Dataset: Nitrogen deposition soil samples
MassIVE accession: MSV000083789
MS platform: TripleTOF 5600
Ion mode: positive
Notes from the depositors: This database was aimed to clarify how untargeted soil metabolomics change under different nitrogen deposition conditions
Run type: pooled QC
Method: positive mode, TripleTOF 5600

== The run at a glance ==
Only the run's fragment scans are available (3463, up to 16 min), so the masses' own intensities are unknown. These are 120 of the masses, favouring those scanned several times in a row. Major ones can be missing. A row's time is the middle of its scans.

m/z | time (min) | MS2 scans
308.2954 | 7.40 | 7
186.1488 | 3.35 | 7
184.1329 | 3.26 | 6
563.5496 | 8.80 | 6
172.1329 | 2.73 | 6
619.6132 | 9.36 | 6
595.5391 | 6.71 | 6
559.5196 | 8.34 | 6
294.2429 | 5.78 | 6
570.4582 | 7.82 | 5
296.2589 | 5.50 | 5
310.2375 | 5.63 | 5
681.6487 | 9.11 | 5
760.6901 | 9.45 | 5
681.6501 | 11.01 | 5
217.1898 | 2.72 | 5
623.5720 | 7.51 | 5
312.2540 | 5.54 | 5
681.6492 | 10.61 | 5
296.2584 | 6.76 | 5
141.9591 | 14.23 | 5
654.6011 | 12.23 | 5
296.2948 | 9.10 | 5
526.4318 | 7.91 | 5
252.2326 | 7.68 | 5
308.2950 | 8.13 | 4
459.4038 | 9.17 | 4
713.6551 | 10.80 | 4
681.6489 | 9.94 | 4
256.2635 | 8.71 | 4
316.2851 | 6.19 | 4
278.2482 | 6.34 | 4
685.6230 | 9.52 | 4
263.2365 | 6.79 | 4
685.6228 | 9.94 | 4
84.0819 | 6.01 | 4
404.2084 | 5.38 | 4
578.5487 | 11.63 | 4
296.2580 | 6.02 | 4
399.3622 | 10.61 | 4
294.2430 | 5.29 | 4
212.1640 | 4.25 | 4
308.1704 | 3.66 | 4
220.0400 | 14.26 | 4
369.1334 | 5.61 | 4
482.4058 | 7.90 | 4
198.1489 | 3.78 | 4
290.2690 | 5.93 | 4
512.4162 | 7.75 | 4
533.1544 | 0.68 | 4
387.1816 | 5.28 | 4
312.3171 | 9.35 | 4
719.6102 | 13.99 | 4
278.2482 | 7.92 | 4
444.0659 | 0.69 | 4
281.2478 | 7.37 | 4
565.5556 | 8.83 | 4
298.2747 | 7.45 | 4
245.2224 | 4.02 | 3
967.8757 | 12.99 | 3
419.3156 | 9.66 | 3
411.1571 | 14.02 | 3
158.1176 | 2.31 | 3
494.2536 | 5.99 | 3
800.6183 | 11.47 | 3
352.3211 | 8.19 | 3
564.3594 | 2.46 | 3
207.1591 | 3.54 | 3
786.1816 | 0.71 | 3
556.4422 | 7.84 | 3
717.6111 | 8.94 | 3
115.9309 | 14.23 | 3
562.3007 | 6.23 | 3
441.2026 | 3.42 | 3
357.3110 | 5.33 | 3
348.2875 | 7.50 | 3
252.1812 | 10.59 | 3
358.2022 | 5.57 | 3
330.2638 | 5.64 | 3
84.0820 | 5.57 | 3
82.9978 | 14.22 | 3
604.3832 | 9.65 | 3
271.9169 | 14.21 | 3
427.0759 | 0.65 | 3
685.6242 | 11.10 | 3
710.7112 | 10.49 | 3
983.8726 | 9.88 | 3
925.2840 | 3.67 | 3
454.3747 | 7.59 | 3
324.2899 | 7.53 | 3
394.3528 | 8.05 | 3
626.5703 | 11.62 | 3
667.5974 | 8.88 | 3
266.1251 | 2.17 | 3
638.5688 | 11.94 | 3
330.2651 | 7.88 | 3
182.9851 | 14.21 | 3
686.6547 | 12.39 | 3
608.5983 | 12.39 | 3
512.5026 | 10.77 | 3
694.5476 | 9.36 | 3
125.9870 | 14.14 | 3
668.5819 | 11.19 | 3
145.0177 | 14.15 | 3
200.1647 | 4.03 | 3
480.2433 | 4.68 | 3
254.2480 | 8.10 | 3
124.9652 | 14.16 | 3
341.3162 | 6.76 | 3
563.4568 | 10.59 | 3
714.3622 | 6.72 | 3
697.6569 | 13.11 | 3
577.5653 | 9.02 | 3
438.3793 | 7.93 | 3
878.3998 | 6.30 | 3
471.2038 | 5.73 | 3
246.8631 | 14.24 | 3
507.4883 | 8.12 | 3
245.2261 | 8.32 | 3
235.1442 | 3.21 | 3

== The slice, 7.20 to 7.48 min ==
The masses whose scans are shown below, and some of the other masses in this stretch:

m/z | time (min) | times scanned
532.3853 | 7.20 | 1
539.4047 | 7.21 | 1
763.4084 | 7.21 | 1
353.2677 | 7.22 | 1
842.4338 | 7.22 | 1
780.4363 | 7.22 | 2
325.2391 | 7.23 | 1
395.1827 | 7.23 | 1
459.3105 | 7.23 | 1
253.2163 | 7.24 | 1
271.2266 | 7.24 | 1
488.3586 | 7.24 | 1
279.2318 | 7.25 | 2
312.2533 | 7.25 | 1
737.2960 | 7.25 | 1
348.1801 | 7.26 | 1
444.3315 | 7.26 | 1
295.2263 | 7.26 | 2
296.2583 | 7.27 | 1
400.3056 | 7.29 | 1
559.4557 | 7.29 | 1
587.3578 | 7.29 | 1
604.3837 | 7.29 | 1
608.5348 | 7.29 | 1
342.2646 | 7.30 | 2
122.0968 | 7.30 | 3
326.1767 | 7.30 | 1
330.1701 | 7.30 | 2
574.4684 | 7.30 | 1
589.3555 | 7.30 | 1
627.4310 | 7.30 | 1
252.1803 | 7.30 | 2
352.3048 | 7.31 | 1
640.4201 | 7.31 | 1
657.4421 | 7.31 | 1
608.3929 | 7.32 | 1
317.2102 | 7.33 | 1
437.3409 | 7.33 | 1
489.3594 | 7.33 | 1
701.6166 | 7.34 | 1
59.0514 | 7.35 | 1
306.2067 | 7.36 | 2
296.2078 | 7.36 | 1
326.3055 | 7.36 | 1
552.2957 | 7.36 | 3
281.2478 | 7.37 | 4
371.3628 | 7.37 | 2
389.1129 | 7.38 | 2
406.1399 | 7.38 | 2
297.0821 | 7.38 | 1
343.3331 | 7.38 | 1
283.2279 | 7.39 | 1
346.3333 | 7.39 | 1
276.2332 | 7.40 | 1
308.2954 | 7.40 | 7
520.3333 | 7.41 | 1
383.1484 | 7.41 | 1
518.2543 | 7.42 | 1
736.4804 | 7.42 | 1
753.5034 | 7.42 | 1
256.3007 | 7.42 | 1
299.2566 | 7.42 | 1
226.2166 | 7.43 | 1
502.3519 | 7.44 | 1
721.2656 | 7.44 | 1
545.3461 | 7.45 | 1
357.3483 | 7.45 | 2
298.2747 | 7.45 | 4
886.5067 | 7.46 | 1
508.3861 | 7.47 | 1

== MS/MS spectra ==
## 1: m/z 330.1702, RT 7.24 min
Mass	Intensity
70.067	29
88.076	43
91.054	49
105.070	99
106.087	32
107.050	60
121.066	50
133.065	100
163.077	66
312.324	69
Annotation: The ion is C19H24NO4+. (p = 1.00).
Annotated peaks: m/z 91.054 C7H7+ | m/z 105.070 C8H9+ | m/z 107.050 C7H7O+ | m/z 121.066 C8H9O+ | m/z 133.065 C9H9O+ | m/z 163.077 C10H11O2+

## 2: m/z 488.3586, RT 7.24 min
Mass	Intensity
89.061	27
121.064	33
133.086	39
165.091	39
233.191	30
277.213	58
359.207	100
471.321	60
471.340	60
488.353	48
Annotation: The ion is C26H50NO7+. (p = 0.97).
Annotated peaks: m/z 121.064 C8H9O+ | m/z 165.091 C10H13O2+ | m/z 233.191 C16H25O+ | m/z 359.207 C18H31O7+ | m/z 488.353 C26H50NO7+ (precursor)

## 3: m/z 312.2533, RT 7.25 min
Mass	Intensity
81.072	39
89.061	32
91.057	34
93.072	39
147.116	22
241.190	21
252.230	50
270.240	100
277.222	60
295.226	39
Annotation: Ion formula probably C18H34NO3+. Some main peaks are unassigned, so the spectrum may be mixed.

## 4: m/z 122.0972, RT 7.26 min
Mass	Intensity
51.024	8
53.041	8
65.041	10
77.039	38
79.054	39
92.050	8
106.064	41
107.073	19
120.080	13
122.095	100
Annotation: Ion C8H12N+, likely [M+H]+ of C8H11N; structure open. (p = 0.98). Likely class: Pyridines and derivatives.
Annotated peaks: m/z 51.024 C4H3+ | m/z 77.039 C6H5+ | m/z 79.054 C6H7+ | m/z 92.050 C6H6N+ | m/z 122.095 C8H12N+ (precursor)
Candidates for C8H11N [M+H]+, with the chance of each: 2,4,6-Trimethylpyridine, Cc1cc(C)nc(C)c1, p=28% | 2,3,6-trimethylpyridine, Cc1ccc(C)c(C)n1, p=6% | 2,3,5-Trimethylpyridine, Cc1cnc(C)c(C)c1, p=4% | other, p=62%

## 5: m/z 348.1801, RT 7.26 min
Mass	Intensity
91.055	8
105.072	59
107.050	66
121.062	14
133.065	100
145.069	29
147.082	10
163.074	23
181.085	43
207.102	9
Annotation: Ion C19H26NO5+, likely [M+NH4]+ of C19H22O5; structure open. (p = 0.75).
Annotated peaks: m/z 91.055 C7H7+ | m/z 107.050 C7H7O+ | m/z 133.065 C9H9O+ | m/z 147.082 C10H11O+ | m/z 163.074 C10H11O2+ | m/z 181.085 C10H13O3+ | m/z 207.102 C12H15O3+
Candidates for C19H22O5 [M+NH4]+, with the chance of each: OCC(O)COc1ccc(Cc2ccc(OCC3CO3)cc2)cc1, p=18% | OCC(O)COc1ccccc1Cc1ccccc1OCC1CO1, p=6% | OCC(O)COc1ccccc1Cc1ccc(OCC2CO2)cc1, p=5% | other, p=71%

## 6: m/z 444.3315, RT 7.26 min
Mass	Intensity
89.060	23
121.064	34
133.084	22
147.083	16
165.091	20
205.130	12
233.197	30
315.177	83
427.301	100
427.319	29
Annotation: The ion is C24H46NO6+. A better scan would help confirm this.

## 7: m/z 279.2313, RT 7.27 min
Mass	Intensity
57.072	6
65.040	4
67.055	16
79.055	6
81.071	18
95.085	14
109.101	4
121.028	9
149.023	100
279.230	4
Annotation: The ion is C18H31O2+. Some main peaks are unassigned, so the spectrum may be mixed.

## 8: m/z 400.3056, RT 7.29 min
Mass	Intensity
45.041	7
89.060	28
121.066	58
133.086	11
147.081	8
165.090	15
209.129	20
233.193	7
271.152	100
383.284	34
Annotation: The ion is C22H42NO5+. A better scan would help confirm this.

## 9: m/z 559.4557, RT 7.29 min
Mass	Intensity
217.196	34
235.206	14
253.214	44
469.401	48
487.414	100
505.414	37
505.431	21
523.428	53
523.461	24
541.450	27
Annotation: Ion formula probably C32H63O7+. (p = 0.81).
Annotated peaks: m/z 217.196 C16H25+ | m/z 235.206 C16H27O+ | m/z 469.401 C32H53O2+ | m/z 487.414 C32H55O3+ | m/z 505.414 C28H57O7+ | m/z 541.450 C32H61O6+
Candidates for C32H62O7 [M+H]+, with the chance of each: O=C(O)CCCCCCCCC(O)CCCCCCOC(=O)CCCCCCCCC(O)CCCCCCO, p=17% | O=C(O)CCCCCCCCC(CCCCCCO)OC(=O)CCCCCCCCC(O)CCCCCCO, p=5% | other, p=78%

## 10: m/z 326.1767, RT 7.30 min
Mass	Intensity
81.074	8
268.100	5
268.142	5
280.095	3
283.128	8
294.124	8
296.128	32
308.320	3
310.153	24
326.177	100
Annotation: Ion formula probably C20H24NO3+. A better scan would help confirm this.

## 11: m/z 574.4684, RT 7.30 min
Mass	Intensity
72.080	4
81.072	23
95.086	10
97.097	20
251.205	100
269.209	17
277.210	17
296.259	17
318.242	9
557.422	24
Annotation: Ion formula probably C32H64NO7+. Some main peaks are unassigned, so the spectrum may be mixed.

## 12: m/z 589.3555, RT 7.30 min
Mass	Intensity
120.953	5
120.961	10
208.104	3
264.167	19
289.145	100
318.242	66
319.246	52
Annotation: Likely Cc1cc(CCC(=O)OCCOCCOCCOC(=O)CCc2cc(C)c(O)c(C(C)(C)C)c2)cc(C(C)(C)C)c1O (C34H50O8, [M+H]+). What was isolated is the M+2 isotope of that ion. (p = 0.76)

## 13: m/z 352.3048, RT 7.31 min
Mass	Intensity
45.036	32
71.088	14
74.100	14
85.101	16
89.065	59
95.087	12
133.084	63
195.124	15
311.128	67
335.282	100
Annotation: The ion is C18H42NO5+. A better scan would help confirm this. Some main peaks are unassigned, so the spectrum may be mixed.

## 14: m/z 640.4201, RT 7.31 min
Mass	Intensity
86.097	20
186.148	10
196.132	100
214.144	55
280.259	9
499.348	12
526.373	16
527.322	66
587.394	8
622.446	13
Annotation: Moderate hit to Enniatin B, CC(C)C1OC(=O)C(C(C)C)N(C)C(=O)C(C(C)C)OC(=O)C(C(C)C)N(C)C(=O)C(C(C)C)OC(=O)C(C(C)C)N(C)C1=O; C33H57N3O9 as [M+H]+. The formula is firmer than the structure.
Annotated peaks: m/z 86.097 C5H12N+ | m/z 186.148 C10H20NO2+ | m/z 196.132 C11H18NO2+ | m/z 214.144 C11H20NO3+

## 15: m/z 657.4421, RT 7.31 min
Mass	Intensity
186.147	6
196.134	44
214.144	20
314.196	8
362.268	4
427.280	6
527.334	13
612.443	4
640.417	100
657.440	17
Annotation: Elutes with scan 14, and the two masses fit one molecule, C33H57N3O9, as [M+H]+ there and [M+NH4]+ here. [M+NH4]+ of Enniatin B (C33H57N3O9); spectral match. CC(C)C1OC(=O)C(C(C)C)N(C)C(=O)C(C(C)C)OC(=O)C(C(C)C)N(C)C(=O)C(C(C)C)OC(=O)C(C(C)C)N(C)C1=O.
Annotated peaks: m/z 196.134 C11H18NO2+ | m/z 214.144 C11H20NO3+ | m/z 427.280 C22H39N2O6+ | m/z 640.417 C33H58N3O9+ | m/z 657.440 C33H61N4O9+ (precursor)

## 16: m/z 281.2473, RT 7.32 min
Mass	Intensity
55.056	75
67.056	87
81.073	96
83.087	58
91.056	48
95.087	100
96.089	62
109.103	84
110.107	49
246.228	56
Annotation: The ion is C18H33O2+. Some main peaks are unassigned, so the spectrum may be mixed.

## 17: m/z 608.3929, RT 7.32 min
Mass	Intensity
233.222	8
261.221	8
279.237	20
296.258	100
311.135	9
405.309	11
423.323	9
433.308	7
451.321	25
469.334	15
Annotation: Ion formula probably C37H54NO6+. (p = 0.51).
Annotated peaks: m/z 261.221 C18H29O+ | m/z 296.258 C18H34NO2+ | m/z 423.323 C29H43O2+ | m/z 433.308 C30H41O2+ | m/z 451.321 C30H43O3+

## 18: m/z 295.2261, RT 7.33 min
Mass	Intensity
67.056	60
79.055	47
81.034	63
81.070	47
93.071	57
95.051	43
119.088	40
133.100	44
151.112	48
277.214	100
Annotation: The ion is C18H31O3+. (p = 1.00).
Annotated peaks: m/z 79.055 C6H7+ | m/z 81.034 C5H5O+ | m/z 81.070 C6H9+ | m/z 93.071 C7H9+ | m/z 133.100 C10H13+ | m/z 151.112 C10H15O+

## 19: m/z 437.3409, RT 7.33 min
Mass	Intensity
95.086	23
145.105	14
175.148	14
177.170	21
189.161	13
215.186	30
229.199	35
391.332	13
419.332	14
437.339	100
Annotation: The ion is C30H45O2+.

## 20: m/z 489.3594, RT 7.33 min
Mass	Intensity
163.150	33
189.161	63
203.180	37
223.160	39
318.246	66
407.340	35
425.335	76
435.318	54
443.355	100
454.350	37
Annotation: Ion formula probably C30H49O5+. A better scan would help confirm this. Some main peaks are unassigned, so the spectrum may be mixed.

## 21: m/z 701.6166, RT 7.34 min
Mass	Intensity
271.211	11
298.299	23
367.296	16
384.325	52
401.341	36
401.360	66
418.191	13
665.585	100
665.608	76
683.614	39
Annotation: Ion formula probably C44H81N2O4+. (p = 0.62).
Annotated peaks: m/z 367.296 C21H39N2O3+ | m/z 384.325 C26H42NO+ | m/z 401.360 C24H49O4+ | m/z 683.614 C44H79N2O3+
Candidates for C44H80N2O4 [M+H]+, with the chance of each: CCCCCCC(O)CCCCCCCCCCC(=O)NCc1cccc(CNC(=O)CCCCCCCCCCC(O)CCCCCC)c1, p=35% | other, p=65%

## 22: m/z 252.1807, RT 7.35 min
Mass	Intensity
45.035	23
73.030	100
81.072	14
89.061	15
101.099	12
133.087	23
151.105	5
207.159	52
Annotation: Mass differences fit CH3NO to 207.159. Small ions: 89.061 C4H9O2+. Commonly read as 89.061 (polyethylene glycol unit), though other structures fit.

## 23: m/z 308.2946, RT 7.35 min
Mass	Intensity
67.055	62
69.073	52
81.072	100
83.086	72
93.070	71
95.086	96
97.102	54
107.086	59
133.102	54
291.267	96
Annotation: The ion is C20H38NO+. (p = 1.00).
Annotated peaks: m/z 67.055 C5H7+ | m/z 83.086 C6H11+ | m/z 93.070 C7H9+ | m/z 95.086 C7H11+ | m/z 97.102 C7H13+ | m/z 107.086 C8H11+ | m/z 133.102 C10H13+ | m/z 291.267 C20H35O+

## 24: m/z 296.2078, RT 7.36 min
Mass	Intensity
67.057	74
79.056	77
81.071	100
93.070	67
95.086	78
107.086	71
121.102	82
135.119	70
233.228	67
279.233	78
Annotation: Small ions: 107.086 C8H11+, 95.086 C7H11+, 93.070 C7H9+, 81.071 C6H9+. Candidate ion formulas, none certain: C13H30NO6+, score 0.13.

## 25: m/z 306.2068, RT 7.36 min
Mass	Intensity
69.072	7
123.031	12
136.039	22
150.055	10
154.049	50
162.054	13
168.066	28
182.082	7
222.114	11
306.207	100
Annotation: Ion C18H28NO3+, likely [M+H]+ of C18H27NO3; structure open. (p = 0.97).
Annotated peaks: m/z 136.039 C7H6NO2+ | m/z 150.055 C8H8NO2+ | m/z 154.049 C7H8NO3+ | m/z 168.066 C8H10NO3+ | m/z 182.082 C9H12NO3+ | m/z 222.114 C12H16NO3+ | m/z 306.207 C18H28NO3+ (precursor)
Candidates for C18H27NO3 [M+H]+, with the chance of each: C=CC1(C)CC(C)CC(C)C1c1c(OC)ccn(OC)c1=O, p=9% | CCC1Oc2ccn(OC)c(=O)c2C2C(C)CC(C)CC12C (in silico), p=9% | C=CC1(C)CC(C)CC(C)C1c1c(OC)n(OC)ccc1=O, p=4% | CCCC1Oc2ccn(O)c(=O)c2C2C(C)CC(C)CC12C (in silico), p=3% | other, p=75%

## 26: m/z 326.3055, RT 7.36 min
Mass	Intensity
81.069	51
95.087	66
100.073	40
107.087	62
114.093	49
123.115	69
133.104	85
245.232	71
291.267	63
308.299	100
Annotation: The ion is C20H40NO2+. Some main peaks are unassigned, so the spectrum may be mixed.

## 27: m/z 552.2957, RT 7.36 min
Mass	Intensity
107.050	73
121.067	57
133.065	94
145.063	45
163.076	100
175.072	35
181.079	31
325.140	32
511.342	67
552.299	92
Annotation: Ion formula probably C32H42NO7+. (p = 0.82).
Annotated peaks: m/z 107.050 C7H7O+ | m/z 133.065 C9H9O+ | m/z 163.076 C10H11O2+ | m/z 552.299 C32H42NO7+ (precursor)

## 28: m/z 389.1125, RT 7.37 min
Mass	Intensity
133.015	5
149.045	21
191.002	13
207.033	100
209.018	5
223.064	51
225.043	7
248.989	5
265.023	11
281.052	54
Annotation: Reads as siloxane background ion. (p = 0.95)

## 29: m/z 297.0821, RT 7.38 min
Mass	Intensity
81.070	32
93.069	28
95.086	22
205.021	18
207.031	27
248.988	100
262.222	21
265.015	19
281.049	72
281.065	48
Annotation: Reads as siloxane background ion. A better scan would help confirm this. (p = 0.93)

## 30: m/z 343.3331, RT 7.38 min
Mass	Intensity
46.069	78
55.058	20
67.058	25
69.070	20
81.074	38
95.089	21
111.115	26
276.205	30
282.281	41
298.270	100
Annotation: Ion formula probably C20H43N2O2+. Another ion of the same compound would help confirm this. Some main peaks are unassigned, so the spectrum may be mixed.

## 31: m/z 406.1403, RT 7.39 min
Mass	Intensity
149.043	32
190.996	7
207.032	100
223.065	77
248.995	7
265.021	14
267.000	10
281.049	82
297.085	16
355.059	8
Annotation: Reads as siloxane background ion. (p = 0.95)

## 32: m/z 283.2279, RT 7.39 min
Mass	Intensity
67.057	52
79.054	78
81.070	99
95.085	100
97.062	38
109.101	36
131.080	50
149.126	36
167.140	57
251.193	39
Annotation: The ion is C17H31O3+. A better scan would help confirm this. (p = 0.91).
Annotated peaks: m/z 79.054 C6H7+ | m/z 81.070 C6H9+ | m/z 95.085 C7H11+ | m/z 109.101 C8H13+

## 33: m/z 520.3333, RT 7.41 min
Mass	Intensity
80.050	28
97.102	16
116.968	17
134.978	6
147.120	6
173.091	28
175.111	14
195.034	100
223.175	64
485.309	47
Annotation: Small ions: 97.102 C7H13+, 80.050 C5H6N+.

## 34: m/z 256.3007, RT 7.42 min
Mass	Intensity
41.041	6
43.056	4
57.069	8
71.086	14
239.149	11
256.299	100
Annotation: The ion is C17H38N+. (p = 0.98).
Annotated peaks: m/z 57.069 C4H9+ | m/z 71.086 C5H11+ | m/z 256.299 C17H38N+ (precursor)

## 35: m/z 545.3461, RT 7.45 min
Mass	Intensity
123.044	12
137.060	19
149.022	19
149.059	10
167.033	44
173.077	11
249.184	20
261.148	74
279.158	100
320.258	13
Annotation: Ion C32H49O7+, likely [M+H]+ of C32H48O7; structure open. (p = 0.96). Likely class: Benzene and substituted derivatives.
Annotated peaks: m/z 123.044 C7H7O2+ | m/z 137.060 C8H9O2+ | m/z 149.059 C9H9O2+ | m/z 167.033 C8H7O4+ | m/z 249.184 C16H25O2+ | m/z 261.148 C16H21O3+ | m/z 279.158 C16H23O4+

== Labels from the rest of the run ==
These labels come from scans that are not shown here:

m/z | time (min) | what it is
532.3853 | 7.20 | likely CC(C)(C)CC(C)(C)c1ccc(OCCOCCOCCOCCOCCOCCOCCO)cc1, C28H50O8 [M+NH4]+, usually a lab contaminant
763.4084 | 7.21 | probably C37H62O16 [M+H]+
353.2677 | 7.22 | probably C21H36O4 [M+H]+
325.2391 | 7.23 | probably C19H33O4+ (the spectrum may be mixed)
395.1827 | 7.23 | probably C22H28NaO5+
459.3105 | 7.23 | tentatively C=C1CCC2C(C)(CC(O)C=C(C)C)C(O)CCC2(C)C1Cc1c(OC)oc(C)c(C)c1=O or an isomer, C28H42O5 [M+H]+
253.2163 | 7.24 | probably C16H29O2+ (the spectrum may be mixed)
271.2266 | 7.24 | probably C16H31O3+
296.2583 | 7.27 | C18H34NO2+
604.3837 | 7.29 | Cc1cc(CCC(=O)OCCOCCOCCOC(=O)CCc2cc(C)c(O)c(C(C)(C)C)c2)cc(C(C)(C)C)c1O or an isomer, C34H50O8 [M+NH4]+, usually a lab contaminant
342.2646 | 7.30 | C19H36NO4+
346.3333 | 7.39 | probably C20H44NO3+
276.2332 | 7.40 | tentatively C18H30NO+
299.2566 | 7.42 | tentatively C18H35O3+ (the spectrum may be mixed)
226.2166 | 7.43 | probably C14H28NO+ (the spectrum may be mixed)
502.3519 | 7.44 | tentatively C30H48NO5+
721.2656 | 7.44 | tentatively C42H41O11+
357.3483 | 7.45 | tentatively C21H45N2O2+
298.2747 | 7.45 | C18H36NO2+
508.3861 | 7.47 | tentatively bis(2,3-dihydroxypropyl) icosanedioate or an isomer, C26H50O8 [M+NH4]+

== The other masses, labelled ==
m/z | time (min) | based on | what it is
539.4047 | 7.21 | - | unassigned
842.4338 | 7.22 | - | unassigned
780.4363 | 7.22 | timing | probably [M+NH4]+ of the molecule that gives 763.4084 (C37H62O16)
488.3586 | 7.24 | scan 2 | C26H50NO7+
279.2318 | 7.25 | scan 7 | probably C18H31O2+ (the spectrum may be mixed)
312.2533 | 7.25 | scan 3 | tentatively C18H34NO3+ (the spectrum may be mixed)
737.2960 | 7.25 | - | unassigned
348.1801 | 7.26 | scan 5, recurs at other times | probably C19H22O5 [M+NH4]+ (perhaps background, or a peak's tail)
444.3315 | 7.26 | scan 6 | probably C24H46NO6+
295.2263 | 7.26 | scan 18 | C18H31O3+
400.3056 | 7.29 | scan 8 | probably C22H42NO5+
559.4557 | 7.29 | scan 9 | tentatively C32H63O7+
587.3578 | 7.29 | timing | probably [M+H]+ of the molecule that gives 604.3837 (C34H50O8), usually a lab contaminant
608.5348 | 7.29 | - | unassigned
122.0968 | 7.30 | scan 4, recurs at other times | probably C8H11N [M+H]+ (perhaps background, or a peak's tail)
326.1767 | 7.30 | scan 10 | tentatively C20H24NO3+
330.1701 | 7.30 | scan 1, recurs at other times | C19H24NO4+ (perhaps background, or a peak's tail)
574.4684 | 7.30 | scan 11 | tentatively C32H64NO7+ (the spectrum may be mixed)
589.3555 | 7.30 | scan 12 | perhaps an isotope peak of C34H51O8+
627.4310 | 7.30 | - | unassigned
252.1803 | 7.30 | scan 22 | unassigned
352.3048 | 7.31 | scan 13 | probably C18H42NO5+ (the spectrum may be mixed)
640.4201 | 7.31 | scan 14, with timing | probably [M+H]+ of the molecule that gives 657.4421 (putatively Enniatin B)
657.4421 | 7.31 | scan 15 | putatively Enniatin B, C33H57N3O9 [M+NH4]+
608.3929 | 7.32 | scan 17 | tentatively C37H54NO6+
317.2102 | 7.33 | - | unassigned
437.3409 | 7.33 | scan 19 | probably C30H45O2+
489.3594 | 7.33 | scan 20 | tentatively C30H49O5+ (the spectrum may be mixed)
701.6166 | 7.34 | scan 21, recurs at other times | tentatively C44H81N2O4+ (perhaps background, or a peak's tail)
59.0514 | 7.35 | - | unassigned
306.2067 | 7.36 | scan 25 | probably C18H27NO3 [M+H]+
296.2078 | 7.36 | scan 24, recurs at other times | unassigned (perhaps background, or a peak's tail)
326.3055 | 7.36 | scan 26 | probably C20H40NO2+ (the spectrum may be mixed)
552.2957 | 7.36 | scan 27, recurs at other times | tentatively C32H42NO7+ (perhaps background, or a peak's tail)
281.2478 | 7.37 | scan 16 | probably C18H33O2+ (the spectrum may be mixed)
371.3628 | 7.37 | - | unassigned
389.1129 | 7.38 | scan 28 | probably a siloxane background ion
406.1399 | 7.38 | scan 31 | probably a siloxane background ion
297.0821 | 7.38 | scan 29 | probably a siloxane background ion
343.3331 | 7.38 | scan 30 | tentatively C20H43N2O2+ (the spectrum may be mixed)
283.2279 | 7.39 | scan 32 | probably C17H31O3+
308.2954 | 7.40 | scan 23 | C20H38NO+
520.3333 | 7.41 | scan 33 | unassigned
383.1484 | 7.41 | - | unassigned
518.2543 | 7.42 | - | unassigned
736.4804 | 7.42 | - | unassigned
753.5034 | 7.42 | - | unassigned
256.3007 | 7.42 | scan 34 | C17H38N+
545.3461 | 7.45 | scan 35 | probably C32H48O7 [M+H]+
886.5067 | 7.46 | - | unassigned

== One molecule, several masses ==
- At 7.21 min, 2 masses probably come from one molecule, C37H62O16: 763.4084 [M+H]+ and 780.4363 [M+NH4]+.
- At 7.29 min, 2 masses probably come from one molecule, Cc1cc(CCC(=O)OCCOCCOCCOC(=O)CCc2cc(C)c(O)c(C(C)(C)C)c2)cc(C(C)(C)C)c1O or an isomer (C34H50O8), usually a lab contaminant: 604.3837 [M+NH4]+ and 587.3578 [M+H]+.
- At 7.31 min, 2 masses probably come from one molecule, putatively Enniatin B (C33H57N3O9): 657.4421 [M+NH4]+ and 640.4201 [M+H]+.